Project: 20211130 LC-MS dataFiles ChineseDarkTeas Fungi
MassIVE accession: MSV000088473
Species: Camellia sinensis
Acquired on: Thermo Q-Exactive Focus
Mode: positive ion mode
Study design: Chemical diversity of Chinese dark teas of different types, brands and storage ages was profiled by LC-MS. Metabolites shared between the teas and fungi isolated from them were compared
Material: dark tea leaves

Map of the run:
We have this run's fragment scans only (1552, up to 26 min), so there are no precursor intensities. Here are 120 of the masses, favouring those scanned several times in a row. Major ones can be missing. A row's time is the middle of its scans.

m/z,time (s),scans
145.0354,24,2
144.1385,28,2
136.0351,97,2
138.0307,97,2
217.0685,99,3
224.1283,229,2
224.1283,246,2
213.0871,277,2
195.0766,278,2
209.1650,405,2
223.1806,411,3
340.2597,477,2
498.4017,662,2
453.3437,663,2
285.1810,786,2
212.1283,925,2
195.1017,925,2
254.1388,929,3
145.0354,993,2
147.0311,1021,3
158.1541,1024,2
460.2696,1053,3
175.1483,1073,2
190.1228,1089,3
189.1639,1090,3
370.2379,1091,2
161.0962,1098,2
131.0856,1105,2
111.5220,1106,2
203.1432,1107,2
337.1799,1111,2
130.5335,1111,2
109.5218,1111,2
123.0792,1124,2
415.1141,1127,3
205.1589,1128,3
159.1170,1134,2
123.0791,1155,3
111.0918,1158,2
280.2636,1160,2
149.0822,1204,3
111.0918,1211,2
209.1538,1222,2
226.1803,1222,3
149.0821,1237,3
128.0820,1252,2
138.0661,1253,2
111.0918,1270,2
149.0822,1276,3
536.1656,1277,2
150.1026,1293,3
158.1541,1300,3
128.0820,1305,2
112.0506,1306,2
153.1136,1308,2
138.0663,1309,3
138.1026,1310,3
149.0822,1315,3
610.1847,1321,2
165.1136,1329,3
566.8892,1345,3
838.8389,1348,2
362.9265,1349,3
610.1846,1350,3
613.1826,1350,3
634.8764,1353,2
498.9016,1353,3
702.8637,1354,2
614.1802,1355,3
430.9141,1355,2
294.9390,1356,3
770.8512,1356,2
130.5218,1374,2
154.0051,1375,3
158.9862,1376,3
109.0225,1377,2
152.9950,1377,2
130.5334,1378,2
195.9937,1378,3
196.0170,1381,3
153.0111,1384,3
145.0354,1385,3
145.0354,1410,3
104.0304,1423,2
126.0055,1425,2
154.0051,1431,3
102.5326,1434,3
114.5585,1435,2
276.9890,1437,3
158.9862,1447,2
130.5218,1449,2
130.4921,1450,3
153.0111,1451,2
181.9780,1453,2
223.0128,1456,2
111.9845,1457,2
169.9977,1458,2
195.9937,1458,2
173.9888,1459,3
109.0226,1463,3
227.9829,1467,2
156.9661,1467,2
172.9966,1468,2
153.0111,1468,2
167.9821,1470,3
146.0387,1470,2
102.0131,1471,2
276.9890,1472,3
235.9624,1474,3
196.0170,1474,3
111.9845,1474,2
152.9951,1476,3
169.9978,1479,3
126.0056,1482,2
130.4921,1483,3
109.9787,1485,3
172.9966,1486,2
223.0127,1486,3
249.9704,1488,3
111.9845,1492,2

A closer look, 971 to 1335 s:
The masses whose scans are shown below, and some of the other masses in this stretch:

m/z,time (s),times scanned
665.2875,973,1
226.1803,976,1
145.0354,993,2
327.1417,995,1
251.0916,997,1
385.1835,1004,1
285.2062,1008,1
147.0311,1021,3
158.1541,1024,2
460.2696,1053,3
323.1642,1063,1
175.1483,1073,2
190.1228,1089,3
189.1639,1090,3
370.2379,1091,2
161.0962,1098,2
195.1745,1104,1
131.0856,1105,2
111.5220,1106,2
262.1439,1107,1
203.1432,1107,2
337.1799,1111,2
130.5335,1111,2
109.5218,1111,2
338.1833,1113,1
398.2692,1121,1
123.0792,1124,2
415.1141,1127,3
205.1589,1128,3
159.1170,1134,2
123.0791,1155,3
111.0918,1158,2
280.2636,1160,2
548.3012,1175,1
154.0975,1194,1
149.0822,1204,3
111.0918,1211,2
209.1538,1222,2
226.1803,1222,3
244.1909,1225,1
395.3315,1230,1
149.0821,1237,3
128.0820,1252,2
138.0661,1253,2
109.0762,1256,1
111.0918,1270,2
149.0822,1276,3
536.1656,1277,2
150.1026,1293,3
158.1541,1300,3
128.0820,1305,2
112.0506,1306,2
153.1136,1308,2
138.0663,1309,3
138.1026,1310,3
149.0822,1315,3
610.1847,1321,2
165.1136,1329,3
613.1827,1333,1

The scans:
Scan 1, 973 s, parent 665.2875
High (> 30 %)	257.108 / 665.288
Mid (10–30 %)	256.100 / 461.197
Ion formula probably C40H37N6O4+. Estimated probability 0.60.
Annotated peaks:
- 665.288 C40H37N6O4+ precursor
- 461.197 C29H25N4O2+
- 257.108 C18H13N2+
- 256.100 C18H12N2+•
Ranked candidates for C40H36N6O4 [M+H]+:
- 0.23 Asperazine, O=C1NC(Cc2c[nH]c3c(C45c6ccccc6NC4CN4C(=O)C(Cc6ccccc6)NC(=O)C45)cccc23)C(=O)NC1Cc1ccccc1
- 0.09 Luchunazine D, O=C1NC(Cc2c(-c3cccc4c(CC5NC(=O)C(Cc6ccccc6)NC5=O)c[nH]c34)[nH]c3ccccc23)C(=O)NC1Cc1ccccc1
- 0.68 something else

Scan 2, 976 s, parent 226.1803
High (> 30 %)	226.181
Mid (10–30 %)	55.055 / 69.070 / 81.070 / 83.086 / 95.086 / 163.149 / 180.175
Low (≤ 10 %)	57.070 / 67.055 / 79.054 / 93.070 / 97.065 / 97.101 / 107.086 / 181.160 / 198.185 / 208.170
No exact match. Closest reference: FA 13:1;O2 ([M+H-H2O]+ 227.1642), shifted by -0.9840 (+HN -O). That gives C13H24NO2+. Likely change: O replaced by NH (such as acid to amide). Treat the relationship as a lead only.
Annotated peaks:
- 226.181 C13H24NO2+ precursor
- 181.160 C12H21O+ loss of CH3NO
- 180.175 C12H22N+ loss of CH2O2
- 163.149 C12H19+ loss of CH5NO2
- 107.086 C8H11+
- 97.101 C7H13+
- 97.065 C6H9O+
- 95.086 C7H11+
- 93.070 C7H9+
- 83.086 C6H11+
- 81.070 C6H9+
- 79.054 C6H7+
- 69.070 C5H9+
- 67.055 C5H7+
- 57.070 C4H9+
- 55.055 C4H7+

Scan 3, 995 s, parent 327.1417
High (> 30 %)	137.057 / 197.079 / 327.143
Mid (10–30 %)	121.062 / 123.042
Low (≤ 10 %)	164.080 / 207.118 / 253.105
Likely formula C14H24O7 ([M+Na]+, ion C14H24NaO7+). Estimated probability 0.85.
Annotated peaks:
- 327.143 C14H24NaO7+ precursor
- 253.105 C11H18NaO5+ loss of C3H6O2
- 197.079 C8H14NaO4+
- 137.057 C6H10NaO2+
- 123.042 C5H8NaO2+
- 121.062 C6H10NaO+

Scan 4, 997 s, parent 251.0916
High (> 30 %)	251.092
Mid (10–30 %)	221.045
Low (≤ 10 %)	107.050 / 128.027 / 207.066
Likely formula C13H14O5 ([M+H]+, ion C13H15O5+). Estimated probability 0.74.
Annotated peaks:
- 251.092 C13H15O5+ precursor
- 221.045 C11H9O5+ loss of C2H6
- 207.066 C11H11O4+ loss of C2H4O
- 107.050 C7H7O+
Ranked candidates for C13H14O5 [M+H]+:
- 0.26 5,6,7-trimethoxy-4-methylchromen-2-one, COc1cc2oc(=O)cc(C)c2c(OC)c1OC
- 0.10 COc1c(OC)c(O)c2c(=O)cc(C)oc2c1C
- 0.08 5,6,7-trimethoxy-2-methylchromen-4-one, COc1cc2oc(C)cc(=O)c2c(OC)c1OC
- 0.05 Talamin B, COc1cc(O)c2c(=O)c(C)c(C)oc2c1OC
- 0.51 something else

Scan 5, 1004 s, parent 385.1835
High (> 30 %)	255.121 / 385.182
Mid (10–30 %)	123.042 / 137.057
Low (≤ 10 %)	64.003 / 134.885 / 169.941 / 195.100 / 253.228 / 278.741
Ion formula probably C17H30NaO8+. Estimated probability 0.72.
Annotated peaks:
- 385.182 C17H30NaO8+ precursor
- 255.121 C11H20NaO5+
- 195.100 C9H16NaO3+
- 137.057 C6H10NaO2+
- 123.042 C5H8NaO2+

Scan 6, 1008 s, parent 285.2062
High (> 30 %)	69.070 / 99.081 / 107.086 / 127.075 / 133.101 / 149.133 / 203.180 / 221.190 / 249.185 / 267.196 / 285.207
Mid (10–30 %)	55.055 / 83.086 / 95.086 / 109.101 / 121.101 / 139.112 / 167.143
Ion formula C16H29O4+; adduct and structure open. Estimated probability 1.00.
Annotated peaks:
- 285.207 C16H29O4+ precursor
- 267.196 C16H27O3+ loss of H2O
- 249.185 C16H25O2+ loss of 2 H2O
- 221.190 C15H25O+ loss of CH2O2 + H2O
- 203.180 C15H23+
- 167.143 C11H19O+
- 149.133 C11H17+
- 139.112 C9H15O+
- 133.101 C10H13+
- 127.075 C7H11O2+
- 121.101 C9H13+
- 109.101 C8H13+
- 107.086 C8H11+
- 99.081 C6H11O+
- 95.086 C7H11+
- 83.086 C6H11+
- 69.070 C5H9+
- 55.055 C4H7+

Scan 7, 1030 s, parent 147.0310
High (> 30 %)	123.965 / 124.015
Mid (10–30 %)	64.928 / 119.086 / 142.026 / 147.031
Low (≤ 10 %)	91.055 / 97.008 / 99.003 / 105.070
Not annotated.

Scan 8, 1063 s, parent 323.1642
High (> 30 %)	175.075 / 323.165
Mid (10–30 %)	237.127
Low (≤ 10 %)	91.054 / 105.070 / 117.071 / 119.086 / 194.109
Ion formula C21H23O3+; adduct and structure open. Estimated probability 0.99.
Annotated peaks:
- 323.165 C21H23O3+ precursor
- 237.127 C17H17O+ loss of C4H6O2
- 175.075 C11H11O2+
- 119.086 C9H11+
- 117.071 C9H9+
- 105.070 C8H9+
- 91.054 C7H7+

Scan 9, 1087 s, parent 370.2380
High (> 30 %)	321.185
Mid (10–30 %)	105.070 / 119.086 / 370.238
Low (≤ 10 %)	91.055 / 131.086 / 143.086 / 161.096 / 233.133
Ion formula C23H32NO3+; adduct and structure open. Estimated probability 0.92.
Annotated peaks:
- 370.238 C23H32NO3+ precursor
- 321.185 C22H25O2+
- 161.096 C11H13O+
- 143.086 C11H11+
- 131.086 C10H11+
- 119.086 C9H11+
- 105.070 C8H9+
- 91.055 C7H7+

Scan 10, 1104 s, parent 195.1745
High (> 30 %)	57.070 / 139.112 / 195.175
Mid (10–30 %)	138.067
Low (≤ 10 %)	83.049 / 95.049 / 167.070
Ion formula C13H23O+; adduct and structure open. Estimated probability 0.95.
Annotated peaks:
- 195.175 C13H23O+ precursor
- 139.112 C9H15O+ loss of C4H8
- 95.049 C6H7O+
- 83.049 C5H7O+
- 57.070 C4H9+

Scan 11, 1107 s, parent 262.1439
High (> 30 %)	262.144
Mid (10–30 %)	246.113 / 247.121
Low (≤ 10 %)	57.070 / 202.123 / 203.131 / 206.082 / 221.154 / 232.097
Likely formula C15H19NO3 ([M+H]+, ion C15H20NO3+). Estimated probability 0.96. Class: Benzoxazoles.
Annotated peaks:
- 262.144 C15H20NO3+ precursor
- 247.121 C14H17NO3+•
- 246.113 C14H16NO3+ loss of CH4
- 232.097 C13H14NO3+ loss of C2H6
- 206.082 C11H12NO3+ loss of C4H8
- 203.131 C13H17NO+•
- 202.123 C13H16NO+ loss of C2H4O2
- 57.070 C4H9+

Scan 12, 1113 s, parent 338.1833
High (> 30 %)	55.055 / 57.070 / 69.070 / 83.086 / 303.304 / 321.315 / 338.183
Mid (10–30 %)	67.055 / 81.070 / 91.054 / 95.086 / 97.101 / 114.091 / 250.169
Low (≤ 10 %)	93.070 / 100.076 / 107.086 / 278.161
Ion formula C22H25O3+; adduct and structure open. What was isolated is the M+1 isotope of that ion. Estimated probability 0.95.

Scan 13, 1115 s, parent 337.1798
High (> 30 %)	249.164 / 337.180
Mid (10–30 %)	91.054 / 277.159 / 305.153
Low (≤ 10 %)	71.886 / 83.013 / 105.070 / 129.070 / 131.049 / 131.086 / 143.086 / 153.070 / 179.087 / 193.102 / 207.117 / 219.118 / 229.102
Ion formula C22H25O3+; adduct and structure open. Estimated probability 0.98.
Annotated peaks:
- 337.180 C22H25O3+ precursor
- 277.159 C20H21O+ loss of C2H4O2
- 249.164 C19H21+ loss of C3H4O3
- 219.118 C17H15+
- 207.117 C16H15+
- 193.102 C15H13+
- 179.087 C14H11+
- 153.070 C12H9+
- 143.086 C11H11+
- 131.086 C10H11+
- 131.049 C9H7O+
- 129.070 C10H9+
- 105.070 C8H9+
- 91.054 C7H7+
- 83.013 C4H3O2+

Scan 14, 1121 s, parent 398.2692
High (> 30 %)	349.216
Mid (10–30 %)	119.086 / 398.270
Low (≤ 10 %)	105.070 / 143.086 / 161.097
Ion formula C25H36NO3+; adduct and structure open. Estimated probability 1.00.
Annotated peaks:
- 398.270 C25H36NO3+ precursor
- 349.216 C24H29O2+
- 161.097 C11H13O+
- 143.086 C11H11+
- 119.086 C9H11+
- 105.070 C8H9+

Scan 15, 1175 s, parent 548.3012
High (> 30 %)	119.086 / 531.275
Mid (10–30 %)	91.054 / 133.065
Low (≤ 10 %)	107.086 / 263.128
Ion formula probably C33H42NO6+. Estimated probability 0.90.
Annotated peaks:
- 531.275 C33H39O6+ loss of NH3
- 263.128 C15H19O4+
- 133.065 C9H9O+
- 119.086 C9H11+
- 107.086 C8H11+
- 91.054 C7H7+

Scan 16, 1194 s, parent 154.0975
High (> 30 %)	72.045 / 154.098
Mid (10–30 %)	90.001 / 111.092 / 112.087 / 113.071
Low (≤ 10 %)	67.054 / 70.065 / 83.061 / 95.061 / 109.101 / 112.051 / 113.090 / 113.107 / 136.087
Likely formula C7H11N3O ([M+H]+, ion C7H12N3O+). Estimated probability 0.79.
Annotated peaks:
- 154.098 C7H12N3O+ precursor
- 136.087 C7H10N3+ loss of H2O
- 113.071 C5H9N2O+ loss of C2H3N
- 112.087 C5H10N3+ loss of C2H2O
- 112.051 C4H6N3O+ loss of C3H6
- 111.092 C6H11N2+ loss of HNCO
- 95.061 C5H7N2+ loss of C2H5NO
- 83.061 C4H7N2+ loss of C3H5NO
- 72.045 C3H6NO+ loss of C4H6N2
- 70.065 C4H8N+ loss of C3H4N2O
- 67.054 C5H7+ loss of C2H5N3O

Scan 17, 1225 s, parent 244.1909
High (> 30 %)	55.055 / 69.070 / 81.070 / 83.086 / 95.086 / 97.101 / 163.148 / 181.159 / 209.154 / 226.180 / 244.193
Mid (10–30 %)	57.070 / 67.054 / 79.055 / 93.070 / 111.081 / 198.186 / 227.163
Likely formula C13H25NO3 ([M+H]+, ion C13H26NO3+). Estimated probability 0.90. Class: Fatty Acyls.
Annotated peaks:
- 244.193 C13H26NO3+ precursor
- 226.180 C13H24NO2+ loss of H2O
- 209.154 C13H21O2+ loss of H2O + NH3
- 198.186 C12H24NO+ loss of CH2O2
- 181.159 C12H21O+ loss of CH5NO2
- 163.148 C12H19+
- 111.081 C7H11O+
- 97.101 C7H13+
- 95.086 C7H11+
- 93.070 C7H9+
- 83.086 C6H11+
- 81.070 C6H9+
- 79.055 C6H7+
- 69.070 C5H9+
- 67.054 C5H7+
- 57.070 C4H9+
- 55.055 C4H7+
Ranked candidates for C13H25NO3 [M+H]+:
- 0.13 13-amino-13-oxotridecanoic acid, NC(=O)CCCCCCCCCCCC(=O)O (in silico)
- 0.87 something else

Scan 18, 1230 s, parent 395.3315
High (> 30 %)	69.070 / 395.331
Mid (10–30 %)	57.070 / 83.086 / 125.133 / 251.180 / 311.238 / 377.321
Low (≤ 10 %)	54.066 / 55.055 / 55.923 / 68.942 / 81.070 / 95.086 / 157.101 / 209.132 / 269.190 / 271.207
Ion formula C28H43O+; adduct and structure open. Estimated probability 1.00. Class: Steroids and steroid derivatives.
Annotated peaks:
- 395.331 C28H43O+ precursor
- 377.321 C28H41+ loss of H2O
- 311.238 C22H31O+ loss of C6H12
- 269.190 C19H25O+
- 251.180 C19H23+
- 209.132 C16H17+
- 157.101 C12H13+
- 125.133 C9H17+
- 95.086 C7H11+
- 83.086 C6H11+
- 81.070 C6H9+
- 69.070 C5H9+
- 57.070 C4H9+
- 55.055 C4H7+

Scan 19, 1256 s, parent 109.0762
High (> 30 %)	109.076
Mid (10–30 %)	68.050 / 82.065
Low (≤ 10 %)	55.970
Ion formula C6H9N2+; adduct and structure open. Estimated probability 1.00.
Annotated peaks:
- 109.076 C6H9N2+ precursor
- 82.065 C5H8N+ loss of HCN
- 68.050 C4H6N+ loss of C2H3N

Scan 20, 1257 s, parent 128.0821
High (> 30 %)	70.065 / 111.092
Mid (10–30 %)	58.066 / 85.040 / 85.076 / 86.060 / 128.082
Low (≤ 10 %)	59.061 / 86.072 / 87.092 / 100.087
Ion formula probably C5H10N3O+. Estimated probability 0.80.
Annotated peaks:
- 128.082 C5H10N3O+ precursor
- 100.087 C4H10N3+ loss of CO
- 86.072 C3H8N3+ loss of C2H2O
- 86.060 C4H8NO+ loss of CH2N2
- 85.076 C4H9N2+ loss of HNCO
- 85.040 C3H5N2O+ loss of C2H5N
- 70.065 C4H8N+ loss of CH2N2O
- 59.061 C2H7N2+ loss of C3H3NO
- 58.066 C3H8N+ loss of C2H2N2O

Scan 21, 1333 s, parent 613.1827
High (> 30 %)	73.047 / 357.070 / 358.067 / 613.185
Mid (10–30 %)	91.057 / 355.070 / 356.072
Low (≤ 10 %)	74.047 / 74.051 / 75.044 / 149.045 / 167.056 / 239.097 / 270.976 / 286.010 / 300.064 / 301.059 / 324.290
Fragments with one fitting formula: 149.045 C5H9O5+, 75.044 C3H7O2+.

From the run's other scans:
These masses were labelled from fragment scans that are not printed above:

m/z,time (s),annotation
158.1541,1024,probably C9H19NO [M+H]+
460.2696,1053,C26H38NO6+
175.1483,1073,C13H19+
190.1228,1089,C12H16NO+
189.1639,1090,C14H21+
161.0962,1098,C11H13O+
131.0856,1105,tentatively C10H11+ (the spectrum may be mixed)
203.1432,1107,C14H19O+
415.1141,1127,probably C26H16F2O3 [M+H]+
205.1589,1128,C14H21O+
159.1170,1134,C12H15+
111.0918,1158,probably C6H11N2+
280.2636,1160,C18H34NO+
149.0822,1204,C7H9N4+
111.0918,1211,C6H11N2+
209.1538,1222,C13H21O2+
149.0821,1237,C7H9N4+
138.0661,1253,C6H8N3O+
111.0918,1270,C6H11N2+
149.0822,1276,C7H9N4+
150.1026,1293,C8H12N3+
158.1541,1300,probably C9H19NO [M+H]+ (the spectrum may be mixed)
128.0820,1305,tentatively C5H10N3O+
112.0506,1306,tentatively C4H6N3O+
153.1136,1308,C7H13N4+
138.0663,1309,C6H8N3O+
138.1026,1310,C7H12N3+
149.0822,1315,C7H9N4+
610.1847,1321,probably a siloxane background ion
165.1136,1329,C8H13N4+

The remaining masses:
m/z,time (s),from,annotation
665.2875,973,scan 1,tentatively C40H37N6O4+
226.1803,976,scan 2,C13H24NO2+
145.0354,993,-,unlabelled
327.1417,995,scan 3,probably C14H24O7 [M+Na]+
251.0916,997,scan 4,probably C13H14O5 [M+H]+
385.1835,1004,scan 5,tentatively C17H30NaO8+
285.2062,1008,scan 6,C16H29O4+
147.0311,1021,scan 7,unlabelled
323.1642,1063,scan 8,C21H23O3+
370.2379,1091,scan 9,C23H32NO3+
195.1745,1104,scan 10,C13H23O+
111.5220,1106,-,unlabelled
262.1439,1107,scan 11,probably C15H19NO3 [M+H]+
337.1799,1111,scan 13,C22H25O3+
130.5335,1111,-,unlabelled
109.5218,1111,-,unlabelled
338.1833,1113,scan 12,perhaps an isotope peak of C22H25O3+
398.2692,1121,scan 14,C25H36NO3+
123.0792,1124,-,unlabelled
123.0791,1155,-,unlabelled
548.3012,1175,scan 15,tentatively C33H42NO6+
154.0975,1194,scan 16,probably C7H11N3O [M+H]+
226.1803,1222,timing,probably [M+H-H2O]+ of the molecule that gives 244.1909 (C13H25NO3)
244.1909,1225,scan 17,probably C13H25NO3 [M+H]+
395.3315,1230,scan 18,C28H43O+
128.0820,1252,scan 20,tentatively C5H10N3O+
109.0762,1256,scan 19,C6H9N2+
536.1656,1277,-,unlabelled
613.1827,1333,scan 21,unlabelled

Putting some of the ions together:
- At 1225 s, 2 masses probably come from one molecule, C13H25NO3: 244.1909 [M+H]+ and 226.1803 [M+H-H2O]+.